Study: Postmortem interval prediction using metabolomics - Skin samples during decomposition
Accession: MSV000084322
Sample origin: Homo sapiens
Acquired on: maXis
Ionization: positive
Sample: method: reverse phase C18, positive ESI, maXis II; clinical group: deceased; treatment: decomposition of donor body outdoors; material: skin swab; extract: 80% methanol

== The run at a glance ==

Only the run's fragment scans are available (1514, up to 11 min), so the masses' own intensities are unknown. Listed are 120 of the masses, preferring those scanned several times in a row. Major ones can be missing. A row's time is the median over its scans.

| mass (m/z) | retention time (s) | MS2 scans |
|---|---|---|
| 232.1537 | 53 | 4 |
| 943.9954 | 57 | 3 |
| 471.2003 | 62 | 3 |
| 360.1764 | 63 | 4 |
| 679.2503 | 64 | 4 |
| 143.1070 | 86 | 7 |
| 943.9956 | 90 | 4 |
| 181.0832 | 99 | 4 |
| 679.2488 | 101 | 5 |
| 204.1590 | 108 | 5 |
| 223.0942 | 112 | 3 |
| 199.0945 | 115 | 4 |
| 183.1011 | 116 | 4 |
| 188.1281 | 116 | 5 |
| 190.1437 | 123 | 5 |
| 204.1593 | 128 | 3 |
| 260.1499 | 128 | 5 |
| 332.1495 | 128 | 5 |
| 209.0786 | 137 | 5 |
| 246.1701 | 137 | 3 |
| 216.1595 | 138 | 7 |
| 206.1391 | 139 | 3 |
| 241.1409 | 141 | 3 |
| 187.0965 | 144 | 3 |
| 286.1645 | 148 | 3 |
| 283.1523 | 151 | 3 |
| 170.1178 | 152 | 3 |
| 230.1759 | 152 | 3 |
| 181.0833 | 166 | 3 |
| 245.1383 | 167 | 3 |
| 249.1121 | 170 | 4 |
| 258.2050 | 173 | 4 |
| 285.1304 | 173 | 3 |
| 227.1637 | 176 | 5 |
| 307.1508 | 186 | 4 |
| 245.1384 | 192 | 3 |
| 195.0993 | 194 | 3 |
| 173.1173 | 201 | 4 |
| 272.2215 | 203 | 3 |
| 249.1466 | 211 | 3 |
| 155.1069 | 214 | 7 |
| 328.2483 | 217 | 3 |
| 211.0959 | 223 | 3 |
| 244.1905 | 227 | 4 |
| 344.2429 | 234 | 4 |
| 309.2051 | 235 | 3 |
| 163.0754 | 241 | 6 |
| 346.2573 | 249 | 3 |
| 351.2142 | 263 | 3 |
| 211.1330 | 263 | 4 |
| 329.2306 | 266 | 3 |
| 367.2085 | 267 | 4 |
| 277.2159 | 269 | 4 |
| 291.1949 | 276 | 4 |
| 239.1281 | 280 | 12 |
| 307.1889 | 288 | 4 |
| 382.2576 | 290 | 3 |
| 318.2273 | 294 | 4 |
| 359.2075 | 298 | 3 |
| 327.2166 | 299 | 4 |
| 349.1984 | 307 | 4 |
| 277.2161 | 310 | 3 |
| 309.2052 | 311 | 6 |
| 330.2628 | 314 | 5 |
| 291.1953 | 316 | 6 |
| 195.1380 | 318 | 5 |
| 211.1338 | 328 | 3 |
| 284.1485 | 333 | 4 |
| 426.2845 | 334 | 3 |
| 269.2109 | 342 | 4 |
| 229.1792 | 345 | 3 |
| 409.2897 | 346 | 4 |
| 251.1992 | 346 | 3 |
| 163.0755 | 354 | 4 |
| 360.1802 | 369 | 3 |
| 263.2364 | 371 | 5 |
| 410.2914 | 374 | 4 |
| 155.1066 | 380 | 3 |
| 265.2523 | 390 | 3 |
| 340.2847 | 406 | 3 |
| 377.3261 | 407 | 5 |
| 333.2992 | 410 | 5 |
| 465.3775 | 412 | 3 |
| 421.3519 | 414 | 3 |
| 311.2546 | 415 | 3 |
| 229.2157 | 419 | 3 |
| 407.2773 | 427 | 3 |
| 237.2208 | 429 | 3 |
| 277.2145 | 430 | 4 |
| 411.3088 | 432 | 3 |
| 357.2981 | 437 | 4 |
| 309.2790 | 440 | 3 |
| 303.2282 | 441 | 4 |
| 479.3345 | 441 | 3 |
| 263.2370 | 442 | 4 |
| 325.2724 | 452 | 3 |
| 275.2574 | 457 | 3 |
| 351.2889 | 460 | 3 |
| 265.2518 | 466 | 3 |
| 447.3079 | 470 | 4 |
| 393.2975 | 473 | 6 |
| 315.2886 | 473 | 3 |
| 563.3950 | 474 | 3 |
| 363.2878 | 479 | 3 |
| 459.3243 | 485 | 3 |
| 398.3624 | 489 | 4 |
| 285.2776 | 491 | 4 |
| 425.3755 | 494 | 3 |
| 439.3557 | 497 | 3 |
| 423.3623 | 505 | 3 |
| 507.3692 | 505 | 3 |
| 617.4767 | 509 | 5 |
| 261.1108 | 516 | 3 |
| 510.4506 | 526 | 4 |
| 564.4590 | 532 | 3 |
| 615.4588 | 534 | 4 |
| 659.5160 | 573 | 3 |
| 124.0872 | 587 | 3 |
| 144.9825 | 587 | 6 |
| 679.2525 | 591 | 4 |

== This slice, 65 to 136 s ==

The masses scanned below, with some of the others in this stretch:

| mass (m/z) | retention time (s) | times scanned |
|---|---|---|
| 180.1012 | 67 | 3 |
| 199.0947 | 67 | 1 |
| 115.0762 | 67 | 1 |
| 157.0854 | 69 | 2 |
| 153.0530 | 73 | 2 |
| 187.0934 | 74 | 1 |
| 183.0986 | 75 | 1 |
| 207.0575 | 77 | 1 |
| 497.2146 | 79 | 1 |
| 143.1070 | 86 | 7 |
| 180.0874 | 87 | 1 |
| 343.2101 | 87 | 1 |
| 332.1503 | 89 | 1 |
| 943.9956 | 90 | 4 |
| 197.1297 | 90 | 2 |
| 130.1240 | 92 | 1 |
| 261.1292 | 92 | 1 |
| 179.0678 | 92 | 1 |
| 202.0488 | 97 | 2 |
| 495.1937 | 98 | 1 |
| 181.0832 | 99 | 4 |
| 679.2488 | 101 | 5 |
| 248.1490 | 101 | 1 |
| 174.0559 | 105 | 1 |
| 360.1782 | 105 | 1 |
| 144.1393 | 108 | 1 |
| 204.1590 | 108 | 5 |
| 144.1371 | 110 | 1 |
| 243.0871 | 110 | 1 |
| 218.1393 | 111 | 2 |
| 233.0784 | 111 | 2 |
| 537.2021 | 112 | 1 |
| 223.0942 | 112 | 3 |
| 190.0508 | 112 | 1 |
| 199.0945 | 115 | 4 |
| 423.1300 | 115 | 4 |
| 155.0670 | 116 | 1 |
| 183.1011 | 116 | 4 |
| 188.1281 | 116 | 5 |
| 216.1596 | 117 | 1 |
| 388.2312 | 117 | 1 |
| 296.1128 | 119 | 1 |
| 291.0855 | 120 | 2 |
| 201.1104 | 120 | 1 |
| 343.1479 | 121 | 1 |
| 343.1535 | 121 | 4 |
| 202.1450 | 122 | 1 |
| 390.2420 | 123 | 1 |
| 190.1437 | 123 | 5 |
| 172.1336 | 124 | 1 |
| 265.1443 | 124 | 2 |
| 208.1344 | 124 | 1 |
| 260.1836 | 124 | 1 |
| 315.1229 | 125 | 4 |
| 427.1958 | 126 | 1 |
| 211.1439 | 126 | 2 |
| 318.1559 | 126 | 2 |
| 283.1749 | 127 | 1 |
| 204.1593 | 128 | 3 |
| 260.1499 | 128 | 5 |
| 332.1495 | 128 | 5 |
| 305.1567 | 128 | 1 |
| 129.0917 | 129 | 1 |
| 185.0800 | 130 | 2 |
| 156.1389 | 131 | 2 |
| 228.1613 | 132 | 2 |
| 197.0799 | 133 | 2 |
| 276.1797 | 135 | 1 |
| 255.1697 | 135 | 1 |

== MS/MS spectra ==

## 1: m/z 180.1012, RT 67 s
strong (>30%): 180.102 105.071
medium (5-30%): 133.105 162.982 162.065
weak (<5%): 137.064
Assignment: Ion formula C10H14NO2+; adduct and structure open. (p = 0.93).
Peaks: 105.071: C8H9+ (C2H5NO2 lost) | 180.102: C10H14NO2+ (precursor)

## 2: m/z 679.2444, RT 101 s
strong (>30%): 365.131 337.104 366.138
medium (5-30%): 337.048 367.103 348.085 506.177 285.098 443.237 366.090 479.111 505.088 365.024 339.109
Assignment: Tentative composition C35H35N8O5S+. A better scan would help confirm this. (p = 0.63).
Possible structures for C35H34N8O5S [M+H]+ (probability): [C-]#[N+]C(=Cc1cc2c(s1)-c1ccc(N(C)CCOC(=O)NCc3ccc(COc4nc(N)nc5nc[nH]c45)cc3)cc1C2(C)C)C(=O)OC, p=0.19 | COC(=O)C(C#N)=Cc1cc2c(s1)-c1ccc(N(C)CCOC(=O)NCc3ccc(COc4nc(N)nc5nc[nH]c45)cc3)cc1C2(C)C, p=0.06 | not listed, p=0.75

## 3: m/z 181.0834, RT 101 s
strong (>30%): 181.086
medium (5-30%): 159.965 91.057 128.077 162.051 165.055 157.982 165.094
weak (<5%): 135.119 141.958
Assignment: Tentative composition C10H13O3+. A better scan would help confirm this.

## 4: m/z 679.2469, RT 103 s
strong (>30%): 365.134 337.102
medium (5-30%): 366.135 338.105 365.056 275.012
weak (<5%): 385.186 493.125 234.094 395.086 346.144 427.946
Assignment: Tentative composition C35H35N8O5S+. A better scan would help confirm this. (p = 0.71).
Possible structures for C35H34N8O5S [M+H]+ (probability): [C-]#[N+]C(=Cc1cc2c(s1)-c1ccc(N(C)CCOC(=O)NCc3ccc(COc4nc(N)nc5nc[nH]c45)cc3)cc1C2(C)C)C(=O)OC, p=0.19 | COC(=O)C(C#N)=Cc1cc2c(s1)-c1ccc(N(C)CCOC(=O)NCc3ccc(COc4nc(N)nc5nc[nH]c45)cc3)cc1C2(C)C, p=0.09 | not listed, p=0.72

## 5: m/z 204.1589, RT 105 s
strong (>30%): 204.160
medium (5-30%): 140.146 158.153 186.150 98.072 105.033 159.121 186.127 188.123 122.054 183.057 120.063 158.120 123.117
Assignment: Tentative composition C10H22NO3+.

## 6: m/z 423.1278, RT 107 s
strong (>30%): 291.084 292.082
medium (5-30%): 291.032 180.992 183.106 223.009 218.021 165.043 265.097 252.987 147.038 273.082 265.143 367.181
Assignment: Ion C20H23O10+, likely [M+H]+ of C20H22O10; structure open. A better scan would help confirm this. (p = 0.78).
Peaks: 223.009: C6H7O9+ | 273.082: C8H17O10+ | 291.084: C15H15O6+
Possible structures for C20H22O10 [M+H]+ (probability): OCC1OC(Oc2cc(O)c3c(c2)OC(c2ccc(O)c(O)c2)C(O)C3)C(O)C1O, p=0.13 | Oc1ccc(C2Oc3cc(OC4OCC(O)C(O)C4O)cc(O)c3CC2O)cc1O, p=0.03 | Oc1cc(O)c2c(c1)OC(c1ccc(O)c(O)c1)C(OC1OCC(O)C(O)C1O)C2, p=0.03 | not listed, p=0.81

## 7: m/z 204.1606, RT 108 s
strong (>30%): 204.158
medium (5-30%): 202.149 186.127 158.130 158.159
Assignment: Ion formula C10H22NO3+; adduct and structure open. A better scan would help confirm this.

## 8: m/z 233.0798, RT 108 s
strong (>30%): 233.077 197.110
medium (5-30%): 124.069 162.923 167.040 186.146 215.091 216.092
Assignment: Tentative composition C11H14NaO4+. Another ion of the same compound would help confirm this.

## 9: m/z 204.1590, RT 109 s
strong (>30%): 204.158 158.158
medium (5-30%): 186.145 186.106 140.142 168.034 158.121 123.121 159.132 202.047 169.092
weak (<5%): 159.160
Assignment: Ion C10H22NO3+, likely [M+H]+ of C10H21NO3; structure open.

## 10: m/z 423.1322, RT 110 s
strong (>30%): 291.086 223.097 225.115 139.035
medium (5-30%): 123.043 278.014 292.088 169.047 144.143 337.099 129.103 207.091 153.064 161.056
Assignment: Candidate ion formulas, none certain: C18H23N4O6S+, score 0.11. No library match.

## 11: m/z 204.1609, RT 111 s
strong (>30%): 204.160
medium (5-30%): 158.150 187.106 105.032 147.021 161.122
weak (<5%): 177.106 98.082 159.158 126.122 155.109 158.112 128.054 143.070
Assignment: Ion formula C10H22NO3+; adduct and structure open. A better scan would help confirm this.

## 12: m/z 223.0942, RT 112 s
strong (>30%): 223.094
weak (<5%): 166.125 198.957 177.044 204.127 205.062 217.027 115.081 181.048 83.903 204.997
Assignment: Tentative composition C10H16NaO4+. A better scan would help confirm this.

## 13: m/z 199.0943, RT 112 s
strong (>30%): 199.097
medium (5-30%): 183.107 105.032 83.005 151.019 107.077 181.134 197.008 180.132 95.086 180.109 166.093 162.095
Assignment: Tentative composition C10H15O4+. A better scan would help confirm this.

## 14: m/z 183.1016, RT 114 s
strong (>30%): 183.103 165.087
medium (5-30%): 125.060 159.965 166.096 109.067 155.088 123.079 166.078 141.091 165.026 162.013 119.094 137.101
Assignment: Ion formula C10H15O3+; adduct and structure open. A better scan would help confirm this.

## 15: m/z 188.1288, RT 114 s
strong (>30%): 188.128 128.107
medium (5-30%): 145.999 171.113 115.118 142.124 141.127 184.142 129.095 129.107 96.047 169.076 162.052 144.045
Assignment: Ion formula C9H18NO3+; adduct and structure open. A better scan would help confirm this.

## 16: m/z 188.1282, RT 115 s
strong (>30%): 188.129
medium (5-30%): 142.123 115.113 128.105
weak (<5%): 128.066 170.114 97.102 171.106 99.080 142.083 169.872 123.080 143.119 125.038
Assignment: Ion C9H18NO3+, likely [M+H]+ of C9H17NO3; structure open. (p = 0.85).
Peaks: 97.102: C7H13+ (C2H5NO3 lost) | 99.080: C6H11O+ (C3H7NO2 lost) | 115.113: C7H15O+ (C2H3NO2 lost) | 123.080: C8H11O+ | 142.123: C8H16NO+ (CH2O2 lost) | 188.129: C9H18NO3+ (precursor)
Possible structures for C9H17NO3 [M+H]+ (probability): 2-amino-4-oxononanoic acid, CCCCCC(=O)CC(N)C(=O)O, p=0.21 | not listed, p=0.79

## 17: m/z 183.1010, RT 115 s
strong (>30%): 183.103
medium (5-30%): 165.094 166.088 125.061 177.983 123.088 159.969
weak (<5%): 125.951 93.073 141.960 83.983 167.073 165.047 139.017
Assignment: Ion formula C10H15O3+; adduct and structure open. A better scan would help confirm this.

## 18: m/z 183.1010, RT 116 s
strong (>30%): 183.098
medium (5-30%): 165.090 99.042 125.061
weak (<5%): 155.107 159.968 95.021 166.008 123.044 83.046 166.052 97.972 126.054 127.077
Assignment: Mass differences fit H2O to 165.090, CO to 155.107. No formula scored well. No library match.

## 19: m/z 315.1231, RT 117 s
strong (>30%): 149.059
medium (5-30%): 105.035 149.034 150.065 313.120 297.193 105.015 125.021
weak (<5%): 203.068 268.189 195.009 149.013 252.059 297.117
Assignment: Likely Diethylene glycol dibenzoate, O=C(OCCOCCOC(=O)c1ccccc1)c1ccccc1 (C18H18O5, [M+H]+). A better scan would help confirm this. (p = 0.86).
Peaks: 105.035: C7H5O+ benzoyl | 149.059: C9H9O2+
Possible structures for C18H18O5 [M+H]+ (probability): Diethylene glycol dibenzoate, O=C(OCCOCCOC(=O)c1ccccc1)c1ccccc1, p=0.86 | not listed, p=0.14

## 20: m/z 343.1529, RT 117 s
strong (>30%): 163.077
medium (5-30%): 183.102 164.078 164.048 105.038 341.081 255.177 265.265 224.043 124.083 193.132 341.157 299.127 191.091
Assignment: [M+H]+ of C20H22O5; best candidate, uncertain: Di(propylene glycol) dibenzoate, CC(COCC(C)OC(=O)c1ccccc1)OC(=O)c1ccccc1. (p = 0.63).
Peaks: 163.077: C10H11O2+ | 183.102: C10H15O3+ | 191.091: C8H15O5+ | 255.177: C18H23O+ (C2O4 lost) | 299.127: C18H19O4+ (C2H4O lost)
Possible structures for C20H22O5 [M+H]+ (probability): Di(propylene glycol) dibenzoate, CC(COCC(C)OC(=O)c1ccccc1)OC(=O)c1ccccc1, p=0.63 | 2-(2-benzoyloxypropoxy)propyl benzoate, CC(COC(=O)c1ccccc1)OCC(C)OC(=O)c1ccccc1, p=0.03 | not listed, p=0.34

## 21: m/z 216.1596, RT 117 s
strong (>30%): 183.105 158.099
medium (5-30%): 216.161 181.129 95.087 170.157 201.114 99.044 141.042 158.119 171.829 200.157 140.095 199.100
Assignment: Ion formula C11H22NO3+; adduct and structure open. A better scan would help confirm this. Some main peaks are unassigned, so the spectrum may be mixed.

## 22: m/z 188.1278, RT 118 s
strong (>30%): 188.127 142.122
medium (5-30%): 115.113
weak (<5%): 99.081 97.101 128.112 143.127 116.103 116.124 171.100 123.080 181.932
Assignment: [M+H]+ of C9H17NO3; best candidate, uncertain: 2-amino-4-oxononanoic acid, CCCCCC(=O)CC(N)C(=O)O. (p = 0.62). Class: Carboxylic acids and derivatives.
Peaks: 97.101: C7H13+ (C2H5NO3 lost) | 99.081: C6H11O+ (C3H7NO2 lost) | 115.113: C7H15O+ (C2H3NO2 lost) | 142.122: C8H16NO+ (CH2O2 lost) | 188.127: C9H18NO3+ (precursor)
Possible structures for C9H17NO3 [M+H]+ (probability): 2-amino-4-oxononanoic acid, CCCCCC(=O)CC(N)C(=O)O, p=0.62 | not listed, p=0.38

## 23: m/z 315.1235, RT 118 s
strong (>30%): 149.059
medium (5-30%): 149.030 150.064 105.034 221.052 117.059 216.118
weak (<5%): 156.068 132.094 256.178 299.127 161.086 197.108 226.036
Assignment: Likely Diethylene glycol dibenzoate, O=C(OCCOCCOC(=O)c1ccccc1)c1ccccc1 (C18H18O5, [M+H]+). A better scan would help confirm this. (p = 0.71).
Peaks: 105.034: C7H5O+ benzoyl | 149.059: C9H9O2+
Possible structures for C18H18O5 [M+H]+ (probability): Diethylene glycol dibenzoate, O=C(OCCOCCOC(=O)c1ccccc1)c1ccccc1, p=0.71 | not listed, p=0.29

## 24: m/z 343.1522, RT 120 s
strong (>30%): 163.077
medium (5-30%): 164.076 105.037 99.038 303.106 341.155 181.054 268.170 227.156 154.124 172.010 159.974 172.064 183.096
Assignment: [M+H]+ of C20H22O5; best candidate, uncertain: Di(propylene glycol) dibenzoate, CC(COCC(C)OC(=O)c1ccccc1)OC(=O)c1ccccc1. (p = 0.54).
Peaks: 163.077: C10H11O2+
Possible structures for C20H22O5 [M+H]+ (probability): Di(propylene glycol) dibenzoate, CC(COCC(C)OC(=O)c1ccccc1)OC(=O)c1ccccc1, p=0.54 | 2-(2-benzoyloxypropoxy)propyl benzoate, CC(COC(=O)c1ccccc1)OCC(C)OC(=O)c1ccccc1, p=0.06 | 3-(3-benzoyloxypropoxy)propyl benzoate, O=C(OCCCOCCCOC(=O)c1ccccc1)c1ccccc1, p=0.05 | not listed, p=0.35

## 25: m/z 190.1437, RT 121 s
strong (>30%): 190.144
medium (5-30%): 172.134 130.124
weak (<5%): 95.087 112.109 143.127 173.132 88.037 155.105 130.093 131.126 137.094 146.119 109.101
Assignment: Ion C9H20NO3+, likely [M+H]+ of C9H19NO3; structure open. A better scan would help confirm this. (p = 0.88).
Peaks: 95.087: C7H11+ | 130.124: C7H16NO+ (C2H4O2 lost) | 146.119: C7H16NO2+ (C2H4O lost) | 155.105: C9H15O2+ (H2O + NH3 lost) | 172.134: C9H18NO2+ (H2O lost) | 190.144: C9H20NO3+ (precursor)
Possible structures for C9H19NO3 [M+H]+ (probability): CCCCCC(O)C(N)CC(=O)O (in silico), p=0.11 | not listed, p=0.89

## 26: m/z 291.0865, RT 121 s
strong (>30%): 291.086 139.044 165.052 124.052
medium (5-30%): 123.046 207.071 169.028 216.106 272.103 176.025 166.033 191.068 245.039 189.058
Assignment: Ion formula C15H15O6+; adduct and structure open. A better scan would help confirm this. Some main peaks are unassigned, so the spectrum may be mixed.

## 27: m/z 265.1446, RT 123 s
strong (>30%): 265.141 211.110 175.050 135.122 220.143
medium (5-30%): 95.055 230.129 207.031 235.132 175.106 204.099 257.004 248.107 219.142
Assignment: Tentative composition C15H21O4+. A better scan would help confirm this. Some main peaks are unassigned, so the spectrum may be mixed.

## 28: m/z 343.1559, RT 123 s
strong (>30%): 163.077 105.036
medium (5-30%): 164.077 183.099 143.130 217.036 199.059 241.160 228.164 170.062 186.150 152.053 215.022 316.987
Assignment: Tentatively Di(propylene glycol) dibenzoate, CC(COCC(C)OC(=O)c1ccccc1)OC(=O)c1ccccc1 or a related isomer (C20H22O5, [M+H]+). (p = 0.57).
Peaks: 163.077: C10H11O2+ | 199.059: C9H11O5+ | 241.160: C17H21O+
Possible structures for C20H22O5 [M+H]+ (probability): Di(propylene glycol) dibenzoate, CC(COCC(C)OC(=O)c1ccccc1)OC(=O)c1ccccc1, p=0.43 | not listed, p=0.57

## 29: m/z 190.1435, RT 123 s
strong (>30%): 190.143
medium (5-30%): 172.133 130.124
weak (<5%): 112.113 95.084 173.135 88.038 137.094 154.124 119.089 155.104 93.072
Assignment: Ion formula C9H20NO3+; adduct and structure open. (p = 0.99). Class: Carboxylic acids and derivatives.
Peaks: 88.038: C3H6NO2+ | 95.084: C7H11+ | 112.113: C7H14N+ (C2H6O3 lost) | 130.124: C7H16NO+ (C2H4O2 lost) | 154.124: C9H16NO+ (2 H2O lost) | 172.133: C9H18NO2+ (H2O lost) | 190.143: C9H20NO3+ (precursor)

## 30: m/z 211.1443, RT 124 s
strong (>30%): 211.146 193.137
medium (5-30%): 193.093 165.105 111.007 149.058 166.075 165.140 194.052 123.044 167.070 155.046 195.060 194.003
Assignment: Ion formula C11H19N2O2+; adduct and structure open. A better scan would help confirm this.

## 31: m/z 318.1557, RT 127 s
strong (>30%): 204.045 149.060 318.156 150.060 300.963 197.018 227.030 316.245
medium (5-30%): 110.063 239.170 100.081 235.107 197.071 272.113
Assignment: Mass differences fit C2H6O to 272.113. No formula scored well. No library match.

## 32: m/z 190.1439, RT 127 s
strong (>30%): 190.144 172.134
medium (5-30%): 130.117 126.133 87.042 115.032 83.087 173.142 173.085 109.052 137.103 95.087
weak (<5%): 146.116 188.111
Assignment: Ion formula C9H20NO3+; adduct and structure open. A better scan would help confirm this.

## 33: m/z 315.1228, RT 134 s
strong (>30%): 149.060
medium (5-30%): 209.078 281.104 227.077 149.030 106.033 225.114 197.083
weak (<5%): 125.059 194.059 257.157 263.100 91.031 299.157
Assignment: Tentative composition C18H19O5+. (p = 0.54).
Peaks: 125.059: C7H9O2+ | 149.060: C9H9O2+
Possible structures for C18H18O5 [M+H]+ (probability): Diethylene glycol dibenzoate, O=C(OCCOCCOC(=O)c1ccccc1)c1ccccc1, p=0.43 | not listed, p=0.57

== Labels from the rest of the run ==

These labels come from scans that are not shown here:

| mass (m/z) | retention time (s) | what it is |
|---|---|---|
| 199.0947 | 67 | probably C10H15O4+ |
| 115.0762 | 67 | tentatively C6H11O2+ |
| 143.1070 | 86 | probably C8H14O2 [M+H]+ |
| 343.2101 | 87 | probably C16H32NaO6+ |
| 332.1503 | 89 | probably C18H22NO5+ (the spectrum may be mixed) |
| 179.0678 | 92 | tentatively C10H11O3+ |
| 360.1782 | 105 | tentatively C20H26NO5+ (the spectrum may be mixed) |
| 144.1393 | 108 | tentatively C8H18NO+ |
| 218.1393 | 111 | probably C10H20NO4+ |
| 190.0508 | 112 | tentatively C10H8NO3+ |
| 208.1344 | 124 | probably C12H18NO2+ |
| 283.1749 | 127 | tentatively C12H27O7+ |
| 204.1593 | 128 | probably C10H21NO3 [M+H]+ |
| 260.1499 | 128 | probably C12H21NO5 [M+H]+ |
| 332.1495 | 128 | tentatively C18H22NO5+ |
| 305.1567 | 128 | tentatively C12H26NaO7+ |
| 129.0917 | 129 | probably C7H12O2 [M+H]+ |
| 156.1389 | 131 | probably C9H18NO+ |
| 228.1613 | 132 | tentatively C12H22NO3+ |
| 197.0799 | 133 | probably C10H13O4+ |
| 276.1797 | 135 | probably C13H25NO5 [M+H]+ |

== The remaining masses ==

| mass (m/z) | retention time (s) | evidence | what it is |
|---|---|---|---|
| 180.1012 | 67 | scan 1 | C10H14NO2+ |
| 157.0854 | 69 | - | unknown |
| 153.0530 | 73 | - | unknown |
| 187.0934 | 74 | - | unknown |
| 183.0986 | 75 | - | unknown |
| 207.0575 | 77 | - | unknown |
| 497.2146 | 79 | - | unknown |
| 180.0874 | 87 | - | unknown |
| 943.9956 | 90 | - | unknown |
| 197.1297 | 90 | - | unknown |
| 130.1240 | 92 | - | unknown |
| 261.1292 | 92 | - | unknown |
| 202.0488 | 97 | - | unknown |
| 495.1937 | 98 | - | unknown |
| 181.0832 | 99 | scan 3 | tentatively C10H13O3+ |
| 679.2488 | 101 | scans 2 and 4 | tentatively C35H35N8O5S+ |
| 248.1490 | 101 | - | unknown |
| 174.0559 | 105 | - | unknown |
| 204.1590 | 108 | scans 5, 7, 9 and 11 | probably C10H21NO3 [M+H]+ |
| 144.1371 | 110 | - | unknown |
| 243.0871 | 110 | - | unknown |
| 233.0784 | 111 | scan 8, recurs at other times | tentatively C11H14NaO4+ (perhaps background, or a peak's tail) |
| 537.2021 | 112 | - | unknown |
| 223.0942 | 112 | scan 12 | tentatively C10H16NaO4+ |
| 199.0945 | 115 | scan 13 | tentatively C10H15O4+ |
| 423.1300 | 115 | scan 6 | probably C20H22O10 [M+H]+ |
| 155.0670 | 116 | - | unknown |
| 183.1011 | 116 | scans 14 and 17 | probably C10H15O3+ |
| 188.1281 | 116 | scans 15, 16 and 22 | tentatively 2-amino-4-oxononanoic acid, C9H17NO3 [M+H]+ |
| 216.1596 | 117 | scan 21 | probably C11H22NO3+ (the spectrum may be mixed) |
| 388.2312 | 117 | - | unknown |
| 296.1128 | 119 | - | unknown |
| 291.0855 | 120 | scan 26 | probably C15H15O6+ (the spectrum may be mixed) |
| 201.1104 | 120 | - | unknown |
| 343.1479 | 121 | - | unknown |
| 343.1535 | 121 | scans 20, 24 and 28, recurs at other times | tentatively Di(propylene glycol) dibenzoate, C20H22O5 [M+H]+, usually a lab contaminant (perhaps background, or a peak's tail) |
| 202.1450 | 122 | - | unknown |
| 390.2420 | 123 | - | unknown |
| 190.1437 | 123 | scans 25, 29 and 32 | probably C9H19NO3 [M+H]+ |
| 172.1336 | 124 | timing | probably [M+H-H2O]+ of the molecule that gives 190.1437 (C9H19NO3) |
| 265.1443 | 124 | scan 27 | tentatively C15H21O4+ (the spectrum may be mixed) |
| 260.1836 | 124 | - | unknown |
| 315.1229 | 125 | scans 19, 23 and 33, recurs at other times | likely Diethylene glycol dibenzoate, C18H18O5 [M+H]+, usually a lab contaminant (perhaps background, or a peak's tail) |
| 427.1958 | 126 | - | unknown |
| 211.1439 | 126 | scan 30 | probably C11H19N2O2+ |
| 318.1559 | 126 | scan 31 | unknown |
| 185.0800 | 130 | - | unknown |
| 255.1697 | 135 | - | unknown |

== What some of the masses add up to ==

- At 123 s, 2 masses probably come from one molecule, C9H19NO3: 190.1437 [M+H]+ and 172.1336 [M+H-H2O]+.